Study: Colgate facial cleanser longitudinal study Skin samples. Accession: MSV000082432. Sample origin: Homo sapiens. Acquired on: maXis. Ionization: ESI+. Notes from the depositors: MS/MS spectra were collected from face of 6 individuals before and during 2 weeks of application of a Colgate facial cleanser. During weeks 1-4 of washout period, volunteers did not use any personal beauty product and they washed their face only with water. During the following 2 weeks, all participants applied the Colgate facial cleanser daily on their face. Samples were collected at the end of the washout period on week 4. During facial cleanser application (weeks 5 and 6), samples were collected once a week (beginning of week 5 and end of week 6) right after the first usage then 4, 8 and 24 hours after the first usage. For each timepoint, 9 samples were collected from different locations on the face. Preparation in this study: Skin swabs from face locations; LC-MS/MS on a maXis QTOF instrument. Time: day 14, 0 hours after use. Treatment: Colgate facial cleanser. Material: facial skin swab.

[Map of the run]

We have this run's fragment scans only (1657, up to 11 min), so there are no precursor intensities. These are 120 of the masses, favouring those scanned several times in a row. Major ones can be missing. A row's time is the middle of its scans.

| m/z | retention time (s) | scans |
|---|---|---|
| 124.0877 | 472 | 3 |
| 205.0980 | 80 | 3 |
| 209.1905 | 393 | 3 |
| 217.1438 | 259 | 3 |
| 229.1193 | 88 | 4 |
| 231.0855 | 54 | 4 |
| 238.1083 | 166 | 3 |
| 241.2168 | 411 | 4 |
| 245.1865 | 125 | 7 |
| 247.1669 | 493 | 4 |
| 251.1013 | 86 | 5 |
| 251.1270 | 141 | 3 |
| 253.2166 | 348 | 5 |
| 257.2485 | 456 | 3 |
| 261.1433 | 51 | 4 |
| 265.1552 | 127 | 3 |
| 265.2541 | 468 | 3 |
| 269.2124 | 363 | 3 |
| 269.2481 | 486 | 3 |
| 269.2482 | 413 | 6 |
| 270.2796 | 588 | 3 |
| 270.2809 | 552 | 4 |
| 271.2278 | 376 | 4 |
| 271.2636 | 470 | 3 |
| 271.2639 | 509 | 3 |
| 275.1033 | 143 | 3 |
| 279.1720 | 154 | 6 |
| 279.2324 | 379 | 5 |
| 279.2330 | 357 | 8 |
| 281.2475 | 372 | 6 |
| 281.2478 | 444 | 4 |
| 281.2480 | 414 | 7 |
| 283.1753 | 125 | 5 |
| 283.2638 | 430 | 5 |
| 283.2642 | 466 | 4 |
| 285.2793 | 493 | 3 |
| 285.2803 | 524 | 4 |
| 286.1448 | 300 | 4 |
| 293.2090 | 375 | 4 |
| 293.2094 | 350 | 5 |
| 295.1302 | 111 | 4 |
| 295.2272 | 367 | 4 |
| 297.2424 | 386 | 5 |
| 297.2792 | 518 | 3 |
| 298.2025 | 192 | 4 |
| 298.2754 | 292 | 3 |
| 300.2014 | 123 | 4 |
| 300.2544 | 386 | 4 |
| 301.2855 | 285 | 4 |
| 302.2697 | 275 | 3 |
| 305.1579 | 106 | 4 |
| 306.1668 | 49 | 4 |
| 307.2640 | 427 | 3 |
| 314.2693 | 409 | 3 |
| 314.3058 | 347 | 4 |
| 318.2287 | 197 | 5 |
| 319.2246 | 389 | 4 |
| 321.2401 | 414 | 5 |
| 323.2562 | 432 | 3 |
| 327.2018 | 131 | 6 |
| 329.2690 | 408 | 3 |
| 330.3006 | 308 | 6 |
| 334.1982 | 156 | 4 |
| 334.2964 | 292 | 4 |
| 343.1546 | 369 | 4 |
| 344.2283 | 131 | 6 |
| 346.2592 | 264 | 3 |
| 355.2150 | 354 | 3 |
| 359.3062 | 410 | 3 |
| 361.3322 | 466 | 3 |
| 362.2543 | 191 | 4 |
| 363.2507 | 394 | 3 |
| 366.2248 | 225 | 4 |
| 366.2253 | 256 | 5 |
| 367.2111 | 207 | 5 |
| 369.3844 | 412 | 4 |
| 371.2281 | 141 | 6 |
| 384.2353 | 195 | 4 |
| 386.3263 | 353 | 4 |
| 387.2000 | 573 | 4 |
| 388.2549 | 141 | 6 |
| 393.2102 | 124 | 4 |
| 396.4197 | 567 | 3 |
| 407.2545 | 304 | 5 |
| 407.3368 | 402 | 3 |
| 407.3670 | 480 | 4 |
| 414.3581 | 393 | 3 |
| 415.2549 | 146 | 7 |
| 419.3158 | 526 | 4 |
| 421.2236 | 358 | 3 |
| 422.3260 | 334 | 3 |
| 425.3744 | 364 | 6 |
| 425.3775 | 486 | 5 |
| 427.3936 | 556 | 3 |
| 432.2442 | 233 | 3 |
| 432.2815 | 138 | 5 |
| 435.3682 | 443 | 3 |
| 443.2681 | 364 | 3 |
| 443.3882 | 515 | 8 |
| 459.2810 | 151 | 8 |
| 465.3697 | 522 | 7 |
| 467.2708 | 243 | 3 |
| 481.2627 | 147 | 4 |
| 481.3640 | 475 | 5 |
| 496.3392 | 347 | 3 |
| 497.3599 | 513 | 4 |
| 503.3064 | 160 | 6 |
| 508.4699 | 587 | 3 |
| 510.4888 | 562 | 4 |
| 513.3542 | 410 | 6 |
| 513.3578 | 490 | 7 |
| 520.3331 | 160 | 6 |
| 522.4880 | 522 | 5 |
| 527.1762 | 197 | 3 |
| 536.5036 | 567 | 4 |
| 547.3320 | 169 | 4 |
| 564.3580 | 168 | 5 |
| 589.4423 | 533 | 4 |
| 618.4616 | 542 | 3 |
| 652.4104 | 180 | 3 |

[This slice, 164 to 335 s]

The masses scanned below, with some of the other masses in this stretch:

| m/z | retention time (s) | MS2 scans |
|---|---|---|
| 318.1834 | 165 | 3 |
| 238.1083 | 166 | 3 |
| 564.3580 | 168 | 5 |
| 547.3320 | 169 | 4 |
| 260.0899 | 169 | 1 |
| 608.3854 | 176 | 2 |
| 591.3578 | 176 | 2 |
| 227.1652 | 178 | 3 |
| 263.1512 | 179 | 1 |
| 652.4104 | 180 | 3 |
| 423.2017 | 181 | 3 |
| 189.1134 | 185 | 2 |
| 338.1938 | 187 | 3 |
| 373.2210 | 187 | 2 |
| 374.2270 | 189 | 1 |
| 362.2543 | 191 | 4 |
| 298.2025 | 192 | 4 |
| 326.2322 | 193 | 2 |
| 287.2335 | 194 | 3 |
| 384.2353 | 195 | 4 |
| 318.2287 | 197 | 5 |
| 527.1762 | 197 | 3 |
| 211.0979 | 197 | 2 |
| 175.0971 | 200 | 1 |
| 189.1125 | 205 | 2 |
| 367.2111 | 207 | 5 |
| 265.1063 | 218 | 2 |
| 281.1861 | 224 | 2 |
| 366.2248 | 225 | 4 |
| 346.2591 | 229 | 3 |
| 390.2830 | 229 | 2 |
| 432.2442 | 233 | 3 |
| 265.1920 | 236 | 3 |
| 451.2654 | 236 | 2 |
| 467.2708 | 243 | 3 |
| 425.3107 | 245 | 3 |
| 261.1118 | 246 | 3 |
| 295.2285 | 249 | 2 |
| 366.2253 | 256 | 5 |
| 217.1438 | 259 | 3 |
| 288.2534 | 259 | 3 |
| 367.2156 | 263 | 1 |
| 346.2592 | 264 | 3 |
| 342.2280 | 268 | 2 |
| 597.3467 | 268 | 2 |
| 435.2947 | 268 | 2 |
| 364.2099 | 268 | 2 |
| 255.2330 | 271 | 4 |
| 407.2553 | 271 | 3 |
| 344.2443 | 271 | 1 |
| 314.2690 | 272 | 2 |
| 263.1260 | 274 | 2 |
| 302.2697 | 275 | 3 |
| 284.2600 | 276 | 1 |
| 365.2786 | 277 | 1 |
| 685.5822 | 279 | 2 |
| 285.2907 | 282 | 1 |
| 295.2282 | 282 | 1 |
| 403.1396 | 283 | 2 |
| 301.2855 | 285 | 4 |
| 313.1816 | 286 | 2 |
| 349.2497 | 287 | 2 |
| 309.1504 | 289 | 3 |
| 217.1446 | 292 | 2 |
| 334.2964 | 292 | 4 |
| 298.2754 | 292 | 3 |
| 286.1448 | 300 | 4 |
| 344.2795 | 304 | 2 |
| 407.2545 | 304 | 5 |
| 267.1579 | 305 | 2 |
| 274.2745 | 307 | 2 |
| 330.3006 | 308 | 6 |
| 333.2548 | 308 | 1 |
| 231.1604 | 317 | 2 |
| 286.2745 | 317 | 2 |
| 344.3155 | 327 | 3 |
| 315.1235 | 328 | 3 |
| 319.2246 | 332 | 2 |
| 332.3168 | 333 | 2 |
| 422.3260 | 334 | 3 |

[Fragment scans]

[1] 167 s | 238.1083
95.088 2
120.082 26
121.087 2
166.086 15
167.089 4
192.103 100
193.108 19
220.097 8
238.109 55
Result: [M+H]+ of C12H15NO4; best candidate, uncertain: N-lactoyl-phenylalanine, CC(O)C(=O)NC(Cc1ccccc1)C(=O)O.
Peak assignments: m/z 120.082 C8H10N+; m/z 166.086 C9H12NO2+; m/z 192.103 C11H14NO2+; m/z 220.097 C12H14NO3+; m/z 238.109 C12H16NO4+ (precursor)
Chance of each structure for C12H15NO4 [M+H]+: 61% N-lactoyl-phenylalanine, CC(O)C(=O)NC(Cc1ccccc1)C(=O)O; 7% 3-hydroxypropionyl phenylalanine, O=C(CCO)NC(Cc1ccccc1)C(=O)O; 32% not listed

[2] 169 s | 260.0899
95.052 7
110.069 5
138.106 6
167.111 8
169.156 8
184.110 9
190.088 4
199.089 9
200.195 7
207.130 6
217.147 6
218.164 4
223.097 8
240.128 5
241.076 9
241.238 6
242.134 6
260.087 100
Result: Appears at about the same time as scan 1, and together they fit one molecule, C12H15NO4, as [M+H]+ there and [M+Na]+ here. The ion is then C12H15NNaO4+.

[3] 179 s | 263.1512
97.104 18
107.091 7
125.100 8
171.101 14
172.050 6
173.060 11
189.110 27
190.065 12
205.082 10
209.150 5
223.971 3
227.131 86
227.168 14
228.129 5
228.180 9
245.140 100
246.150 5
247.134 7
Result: Neutral losses: H2O to 245.140, 2 H2O to 227.131.

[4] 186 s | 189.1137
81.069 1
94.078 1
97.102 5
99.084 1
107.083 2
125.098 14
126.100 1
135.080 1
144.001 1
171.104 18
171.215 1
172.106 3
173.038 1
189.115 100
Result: Neutral losses: H2O to 171.104, CH2O2 + H2O to 125.098. Small ions: 97.102 C7H13+.

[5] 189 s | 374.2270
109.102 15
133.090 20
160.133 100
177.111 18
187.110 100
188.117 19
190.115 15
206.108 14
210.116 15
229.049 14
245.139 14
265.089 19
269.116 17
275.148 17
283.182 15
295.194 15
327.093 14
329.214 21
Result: C17H32N3O6+; most likely C17H31N3O6 as [M+H]+. No structure assigned. This scan alone may not settle the call.
Peak assignments: m/z 109.102 C8H13+; m/z 160.133 C8H18NO2+; m/z 177.111 C8H17O4+; m/z 187.110 C13H15O+; m/z 188.117 C11H14N3+; m/z 245.139 C12H21O5+; m/z 275.148 C13H23O6+
Chance of each structure for C17H31N3O6 [M+H]+: 7% CCOC(=O)C(NC(=O)C(NC(=O)C(N)CC(=O)O)C(C)C)C(C)CC (in silico); 4% CCOC(=O)C(NC(=O)C(CC(=O)O)NC(=O)C(N)C(C)C)C(C)CC (in silico); 3% COC(=O)CCC(NC(=O)C(C)N)C(=O)NCCCCCCOC(C)=O; 86% not listed

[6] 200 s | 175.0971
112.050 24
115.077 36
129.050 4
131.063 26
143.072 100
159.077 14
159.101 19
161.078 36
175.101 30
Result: The ion is C8H15O4+. This scan alone may not settle the call.

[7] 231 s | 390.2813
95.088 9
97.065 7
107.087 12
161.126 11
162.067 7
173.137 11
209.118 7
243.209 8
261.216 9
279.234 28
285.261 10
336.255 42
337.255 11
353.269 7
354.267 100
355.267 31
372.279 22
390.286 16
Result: Best ion formula, uncertain: C20H40NO6+. This scan alone may not settle the call.

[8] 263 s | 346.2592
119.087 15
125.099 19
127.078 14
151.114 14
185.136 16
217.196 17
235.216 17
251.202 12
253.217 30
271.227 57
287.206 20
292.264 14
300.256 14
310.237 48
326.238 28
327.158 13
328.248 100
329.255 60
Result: Best ion formula, uncertain: C18H36NO5+.
Peak assignments: m/z 217.196 C16H25+; m/z 251.202 C16H27O2+; m/z 253.217 C16H29O2+; m/z 271.227 C16H31O3+; m/z 310.237 C18H32NO3+; m/z 328.248 C18H34NO4+

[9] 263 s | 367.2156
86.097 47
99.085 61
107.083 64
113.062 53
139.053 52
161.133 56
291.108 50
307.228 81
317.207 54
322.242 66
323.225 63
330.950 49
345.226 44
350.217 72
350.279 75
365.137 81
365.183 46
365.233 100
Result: Neutral losses: CO2 to 323.225. Small ions: 161.133 C12H17+, 86.097 C5H12N+. Commonly read as 86.097 (leucine or isoleucine immonium), though other structures fit.

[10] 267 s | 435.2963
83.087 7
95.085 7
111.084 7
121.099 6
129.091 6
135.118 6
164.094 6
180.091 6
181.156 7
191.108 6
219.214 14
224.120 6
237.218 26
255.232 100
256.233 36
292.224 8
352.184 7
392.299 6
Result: Best ion formula, uncertain: C22H43O8+. This scan alone may not settle the call.
Peak assignments: m/z 95.085 C7H11+; m/z 129.091 C7H13O2+; m/z 135.118 C10H15+; m/z 255.232 C16H31O2+
Chance of each structure for C22H42O8 [M+H]+: 13% 16-(beta-glucopyranosyloxy)hexadecanoic acid, O=C(O)CCCCCCCCCCCCCCCOC1OC(CO)C(O)C(O)C1O; 87% not listed

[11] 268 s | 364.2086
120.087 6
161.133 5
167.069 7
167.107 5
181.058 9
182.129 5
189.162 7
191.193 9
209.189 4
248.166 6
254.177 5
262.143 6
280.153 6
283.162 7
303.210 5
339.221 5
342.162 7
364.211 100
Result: C18H31NNaO5+; most likely C18H31NO5 as [M+Na]+. No structure assigned. Another ion of the same compound would help confirm this.
Peak assignments: m/z 161.133 C12H17+; m/z 167.107 C10H15O2+; m/z 248.166 C15H22NO2+; m/z 262.143 C15H20NO3+; m/z 364.211 C18H31NNaO5+ (precursor)

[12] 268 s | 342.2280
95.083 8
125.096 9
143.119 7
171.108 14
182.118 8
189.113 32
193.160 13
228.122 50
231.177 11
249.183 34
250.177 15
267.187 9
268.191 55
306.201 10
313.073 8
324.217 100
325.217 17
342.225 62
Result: Elutes with scan 11, and the two masses fit one molecule, C18H31NO5, as [M+Na]+ there and [M+H]+ here. The ion is then C18H32NO5+.
Peak assignments: m/z 125.096 C8H13O+; m/z 182.118 C10H16NO2+; m/z 189.113 C9H17O4+; m/z 193.160 C13H21O+; m/z 228.122 C11H18NO4+; m/z 249.183 C16H25O2+; m/z 268.191 C15H26NO3+; m/z 324.217 C18H30NO4+; m/z 342.225 C18H32NO5+ (precursor)

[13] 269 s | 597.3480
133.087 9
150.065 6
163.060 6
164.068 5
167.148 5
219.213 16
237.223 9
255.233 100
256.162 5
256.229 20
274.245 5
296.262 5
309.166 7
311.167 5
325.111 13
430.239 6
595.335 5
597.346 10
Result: Best ion formula, uncertain: C28H53O13+.
Peak assignments: m/z 133.087 C6H13O3+; m/z 163.060 C6H11O5+; m/z 255.233 C16H31O2+; m/z 309.166 C24H21+; m/z 311.167 C13H27O8+; m/z 325.111 C12H21O10+; m/z 597.346 C28H53O13+ (precursor)
Chance of each structure for C28H52O13 [M+H]+: 8% CC(CCCCCCCCCCCCCC(=O)O)OC1OC(CO)C(O)C(O)C1OC1OC(CO)C(O)C(O)C1O; 6% O=C(O)CCCCCCCCCCCCCCCOC1OC(CO)C(O)C(O)C1OC1OC(CO)C(O)C(O)C1O; 4% COC(=O)CCCCCCCCCCCCCCOC1OC(CO)C(OC2OC(CO)C(O)C(O)C2O)C(O)C1O; 4% COC(=O)CCCCCCCCCCCCCCOC1OC(COC2OC(CO)C(O)C(O)C2O)C(O)C(O)C1O; 4% CCCCCCCC(O)C(CCCCCC)C(=O)OCC1OC(OC2OC(CO)C(O)C(O)C2O)C(O)C(O)C1O; 74% not listed

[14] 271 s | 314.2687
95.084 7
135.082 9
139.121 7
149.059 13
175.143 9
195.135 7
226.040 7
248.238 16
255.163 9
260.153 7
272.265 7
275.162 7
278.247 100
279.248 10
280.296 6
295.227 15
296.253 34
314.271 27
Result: C18H36NO3+; most likely C18H35NO3 as [M+H]+. No structure assigned.
Peak assignments: m/z 95.084 C7H11+; m/z 248.238 C17H30N+; m/z 278.247 C18H32NO+; m/z 314.271 C18H36NO3+ (precursor)

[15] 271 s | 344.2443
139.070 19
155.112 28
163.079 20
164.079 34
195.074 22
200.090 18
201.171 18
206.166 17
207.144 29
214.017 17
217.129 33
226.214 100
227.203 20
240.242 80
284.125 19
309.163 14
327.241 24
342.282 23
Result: Best ion formula, uncertain: C18H34NO5+. This scan alone may not settle the call.

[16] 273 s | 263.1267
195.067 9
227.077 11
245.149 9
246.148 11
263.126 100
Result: Best ion formula, uncertain: C15H19O4+.

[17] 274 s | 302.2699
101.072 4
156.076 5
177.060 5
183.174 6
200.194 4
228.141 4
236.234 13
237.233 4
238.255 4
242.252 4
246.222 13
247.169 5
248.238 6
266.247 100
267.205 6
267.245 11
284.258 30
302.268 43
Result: Best ion formula, uncertain: C17H36NO3+. This scan alone may not settle the call.
Peak assignments: m/z 183.174 C12H23O+; m/z 248.238 C17H30N+; m/z 266.247 C17H32NO+; m/z 284.258 C17H34NO2+; m/z 302.268 C17H36NO3+ (precursor)

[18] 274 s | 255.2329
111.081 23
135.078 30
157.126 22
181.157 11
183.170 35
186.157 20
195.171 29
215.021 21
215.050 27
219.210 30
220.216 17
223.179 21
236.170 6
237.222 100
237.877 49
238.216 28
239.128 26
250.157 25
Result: C16H31O2+; most likely C16H30O2 as [M+H]+. No structure assigned. Much of the strong signal is not assigned to this ion.

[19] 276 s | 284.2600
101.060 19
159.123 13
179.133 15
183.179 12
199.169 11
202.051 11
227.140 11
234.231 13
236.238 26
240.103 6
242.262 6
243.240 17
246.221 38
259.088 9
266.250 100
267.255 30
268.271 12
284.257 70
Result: The ion is C17H34NO2+. This scan alone may not settle the call.

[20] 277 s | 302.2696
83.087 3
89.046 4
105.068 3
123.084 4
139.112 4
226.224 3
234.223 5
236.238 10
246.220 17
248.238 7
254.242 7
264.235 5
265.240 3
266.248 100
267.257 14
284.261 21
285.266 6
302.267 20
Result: Tentatively the lipid SPB 17:1;O3 (C17H35NO3, [M+H]+).
Peak assignments: m/z 234.223 C16H28N+; m/z 236.238 C16H30N+; m/z 248.238 C17H30N+; m/z 266.248 C17H32NO+; m/z 302.267 C17H36NO3+ (precursor)

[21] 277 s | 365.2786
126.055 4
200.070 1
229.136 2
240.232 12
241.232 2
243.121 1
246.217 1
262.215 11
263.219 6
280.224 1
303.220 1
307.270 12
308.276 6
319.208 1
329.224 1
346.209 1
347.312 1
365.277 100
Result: [M+Na]+ of C19H38N2O3: Lauramidopropyl betaine, CCCCCCCCCCCC(=O)NCCC[N+](C)(C)CC(=O)[O-], or an isomer much like it. Class: Carboxylic acids and derivatives.
Peak assignments: m/z 126.055 C6H8NO2+; m/z 240.232 C15H30NO+; m/z 246.217 C15H29NNa+; m/z 307.270 C17H36N2NaO+; m/z 365.277 C19H38N2NaO3+ (precursor)

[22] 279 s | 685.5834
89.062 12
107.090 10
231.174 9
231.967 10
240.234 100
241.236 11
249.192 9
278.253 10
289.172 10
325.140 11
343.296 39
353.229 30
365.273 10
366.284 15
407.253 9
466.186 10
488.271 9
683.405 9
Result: Appears at about the same time as scan 21, and together they fit one molecule, C19H38N2O3, as [M+Na]+ there and [2M+H]+ here. That would make the ion C38H77N4O6+.

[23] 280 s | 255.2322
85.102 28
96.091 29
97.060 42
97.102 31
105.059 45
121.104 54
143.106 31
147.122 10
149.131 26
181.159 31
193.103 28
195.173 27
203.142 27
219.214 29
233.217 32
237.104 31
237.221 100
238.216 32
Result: C16H31O2+; most likely C16H30O2 as [M+H]+. No structure assigned.

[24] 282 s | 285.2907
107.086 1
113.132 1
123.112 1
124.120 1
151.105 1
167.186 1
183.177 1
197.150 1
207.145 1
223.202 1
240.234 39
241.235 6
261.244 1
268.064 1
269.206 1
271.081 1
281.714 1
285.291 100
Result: Best ion formula, uncertain: C17H37N2O+.

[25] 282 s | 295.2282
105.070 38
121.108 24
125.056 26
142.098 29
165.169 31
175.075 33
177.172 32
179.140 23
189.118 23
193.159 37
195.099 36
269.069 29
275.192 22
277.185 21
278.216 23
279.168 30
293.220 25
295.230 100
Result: Small ions: 105.070 C8H9+.

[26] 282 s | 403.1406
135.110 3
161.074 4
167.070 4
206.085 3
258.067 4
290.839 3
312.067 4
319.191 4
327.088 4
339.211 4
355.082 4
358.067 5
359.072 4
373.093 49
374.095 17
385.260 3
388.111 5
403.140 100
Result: C21H23O8+; most likely C21H22O8 as [M+H]+. No structure assigned.
Peak assignments: m/z 167.070 C9H11O3+; m/z 327.088 C18H15O6+; m/z 355.082 C19H15O7+; m/z 373.093 C19H17O8+; m/z 403.140 C21H23O8+ (precursor)

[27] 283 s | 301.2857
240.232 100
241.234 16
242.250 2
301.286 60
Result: C17H37N2O2+; most likely C17H36N2O2 as [M+H]+. No structure assigned. This scan alone may not settle the call.
Peak assignments: m/z 240.232 C15H30NO+; m/z 301.286 C17H37N2O2+ (precursor)
Chance of each structure for C17H36N2O2 [M+H]+: 40% lauramidopropyl dimethylamine oxide, CCCCCCCCCCCC(=O)NCCC[N+](C)(C)[O-]; 60% not listed

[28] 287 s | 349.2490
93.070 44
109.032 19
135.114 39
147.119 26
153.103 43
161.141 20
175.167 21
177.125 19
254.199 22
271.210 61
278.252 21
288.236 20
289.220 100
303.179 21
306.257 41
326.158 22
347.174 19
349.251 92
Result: Small ions: 161.141 C6H17N4O+, 153.103 C8H13N2O+, 93.070 C7H9+.

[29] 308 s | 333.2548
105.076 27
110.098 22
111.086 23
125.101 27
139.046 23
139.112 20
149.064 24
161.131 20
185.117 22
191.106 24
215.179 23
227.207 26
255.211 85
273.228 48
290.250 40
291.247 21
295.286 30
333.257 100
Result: Neutral losses: HNCO to 290.250.

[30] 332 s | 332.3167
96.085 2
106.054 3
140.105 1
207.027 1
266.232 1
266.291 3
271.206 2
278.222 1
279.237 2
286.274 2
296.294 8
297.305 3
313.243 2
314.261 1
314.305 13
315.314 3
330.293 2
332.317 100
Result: Best ion formula, uncertain: C19H42NO3+.

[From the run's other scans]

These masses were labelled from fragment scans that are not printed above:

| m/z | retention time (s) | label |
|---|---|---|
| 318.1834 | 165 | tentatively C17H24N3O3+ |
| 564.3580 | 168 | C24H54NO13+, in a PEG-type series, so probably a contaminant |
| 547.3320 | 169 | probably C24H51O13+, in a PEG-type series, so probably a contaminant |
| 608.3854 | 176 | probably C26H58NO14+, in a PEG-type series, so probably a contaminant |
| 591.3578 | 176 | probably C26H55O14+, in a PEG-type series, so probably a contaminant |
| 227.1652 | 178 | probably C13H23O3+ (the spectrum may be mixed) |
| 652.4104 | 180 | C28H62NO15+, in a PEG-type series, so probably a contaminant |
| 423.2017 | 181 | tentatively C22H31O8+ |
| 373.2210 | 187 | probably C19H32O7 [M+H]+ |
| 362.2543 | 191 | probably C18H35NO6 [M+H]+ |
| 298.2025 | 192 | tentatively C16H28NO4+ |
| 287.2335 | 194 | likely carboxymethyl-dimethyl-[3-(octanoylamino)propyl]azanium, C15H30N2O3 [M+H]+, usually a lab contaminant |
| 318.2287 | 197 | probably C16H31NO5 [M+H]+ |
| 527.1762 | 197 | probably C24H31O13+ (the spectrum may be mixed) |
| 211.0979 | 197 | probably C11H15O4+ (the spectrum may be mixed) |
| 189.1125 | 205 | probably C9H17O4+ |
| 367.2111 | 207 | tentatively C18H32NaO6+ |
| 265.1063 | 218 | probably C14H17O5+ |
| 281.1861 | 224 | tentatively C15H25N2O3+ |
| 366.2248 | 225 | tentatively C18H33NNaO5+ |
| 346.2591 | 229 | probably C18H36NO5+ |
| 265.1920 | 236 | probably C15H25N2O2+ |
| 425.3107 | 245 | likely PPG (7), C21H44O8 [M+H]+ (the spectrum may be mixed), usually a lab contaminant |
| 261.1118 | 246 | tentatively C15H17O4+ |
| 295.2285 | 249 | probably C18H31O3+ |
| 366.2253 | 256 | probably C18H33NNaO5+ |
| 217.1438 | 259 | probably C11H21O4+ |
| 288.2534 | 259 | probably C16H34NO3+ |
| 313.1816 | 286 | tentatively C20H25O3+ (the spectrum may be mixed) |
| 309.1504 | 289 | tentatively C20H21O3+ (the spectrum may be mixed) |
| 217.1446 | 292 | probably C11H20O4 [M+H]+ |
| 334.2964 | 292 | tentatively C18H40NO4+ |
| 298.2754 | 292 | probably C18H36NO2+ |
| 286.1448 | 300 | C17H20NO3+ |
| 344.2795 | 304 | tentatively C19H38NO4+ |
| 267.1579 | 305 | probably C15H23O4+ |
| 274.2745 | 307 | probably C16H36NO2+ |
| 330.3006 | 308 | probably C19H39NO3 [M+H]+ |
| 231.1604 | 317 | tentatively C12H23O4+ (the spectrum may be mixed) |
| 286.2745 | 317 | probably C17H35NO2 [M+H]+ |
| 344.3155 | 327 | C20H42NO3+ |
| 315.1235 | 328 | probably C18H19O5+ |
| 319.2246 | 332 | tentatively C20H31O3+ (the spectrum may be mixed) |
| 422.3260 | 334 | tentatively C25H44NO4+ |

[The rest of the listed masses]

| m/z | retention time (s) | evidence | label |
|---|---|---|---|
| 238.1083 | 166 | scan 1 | tentatively N-lactoyl-phenylalanine, C12H15NO4 [M+H]+ |
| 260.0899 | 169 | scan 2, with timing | probably [M+Na]+ of the molecule that gives 238.1083 (tentatively N-lactoyl-phenylalanine) |
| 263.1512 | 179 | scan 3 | unassigned |
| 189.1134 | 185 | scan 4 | unassigned |
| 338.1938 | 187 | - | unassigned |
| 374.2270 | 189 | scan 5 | probably C17H31N3O6 [M+H]+ |
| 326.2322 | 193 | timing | probably [M+H-2H2O]+ of the molecule that gives 362.2543 (C18H35NO6) |
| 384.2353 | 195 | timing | probably [M+Na]+ of the molecule that gives 362.2543 (C18H35NO6) |
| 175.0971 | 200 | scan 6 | probably C8H15O4+ |
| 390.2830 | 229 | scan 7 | tentatively C20H40NO6+ |
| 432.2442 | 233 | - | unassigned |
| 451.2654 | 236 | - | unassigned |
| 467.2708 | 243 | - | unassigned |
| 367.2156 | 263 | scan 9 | unassigned |
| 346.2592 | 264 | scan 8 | tentatively C18H36NO5+ |
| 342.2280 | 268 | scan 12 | probably C18H31NO5 [M+H]+ |
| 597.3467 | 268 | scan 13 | tentatively C28H53O13+ |
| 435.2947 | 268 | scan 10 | tentatively C22H43O8+ |
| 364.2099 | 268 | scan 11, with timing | probably [M+Na]+ of the molecule that gives 342.2280 (C18H31NO5) |
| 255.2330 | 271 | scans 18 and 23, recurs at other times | probably C16H30O2 [M+H]+ (the spectrum may be mixed) (perhaps background, or a peak's tail) |
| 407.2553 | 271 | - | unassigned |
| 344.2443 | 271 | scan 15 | tentatively C18H34NO5+ |
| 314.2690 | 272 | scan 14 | probably C18H35NO3 [M+H]+ |
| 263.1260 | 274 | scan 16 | tentatively C15H19O4+ |
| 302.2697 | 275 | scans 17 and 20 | tentatively SPB 17:1;O3, C17H35NO3 [M+H]+ |
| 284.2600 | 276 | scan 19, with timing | probably [M+H-H2O]+ of the molecule that gives 302.2697 (tentatively SPB 17:1;O3) |
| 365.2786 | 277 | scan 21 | Lauramidopropyl betaine or an isomer, C19H38N2O3 [M+Na]+, usually a lab contaminant |
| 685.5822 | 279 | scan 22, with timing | probably [2M+H]+ of the molecule that gives 365.2786 (Lauramidopropyl betaine or an isomer), usually a lab contaminant |
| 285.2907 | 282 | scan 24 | tentatively C17H37N2O+ |
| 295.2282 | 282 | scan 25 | unassigned |
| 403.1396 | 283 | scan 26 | probably C21H22O8 [M+H]+ |
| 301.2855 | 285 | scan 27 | probably C17H36N2O2 [M+H]+ |
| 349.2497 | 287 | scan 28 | unassigned |
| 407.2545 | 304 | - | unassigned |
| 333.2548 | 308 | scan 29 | unassigned |
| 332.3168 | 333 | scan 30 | tentatively C19H42NO3+ |

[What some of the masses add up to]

- At 166 s, 2 masses probably come from one molecule, tentatively N-lactoyl-phenylalanine (C12H15NO4): 238.1083 [M+H]+ and 260.0899 [M+Na]+.
- At 191 s, 3 masses probably come from one molecule, C18H35NO6: 362.2543 [M+H]+, 384.2353 [M+Na]+ and 326.2322 [M+H-2H2O]+.
- At 268 s, 2 masses probably come from one molecule, C18H31NO5: 342.2280 [M+H]+ and 364.2099 [M+Na]+.
- At 275 s, 2 masses probably come from one molecule, tentatively SPB 17:1;O3 (C17H35NO3): 302.2697 [M+H]+ and 284.2600 [M+H-H2O]+.
- At 277 s, 2 masses probably come from one molecule, Lauramidopropyl betaine or an isomer (C19H38N2O3), usually a lab contaminant: 365.2786 [M+Na]+ and 685.5822 [2M+H]+.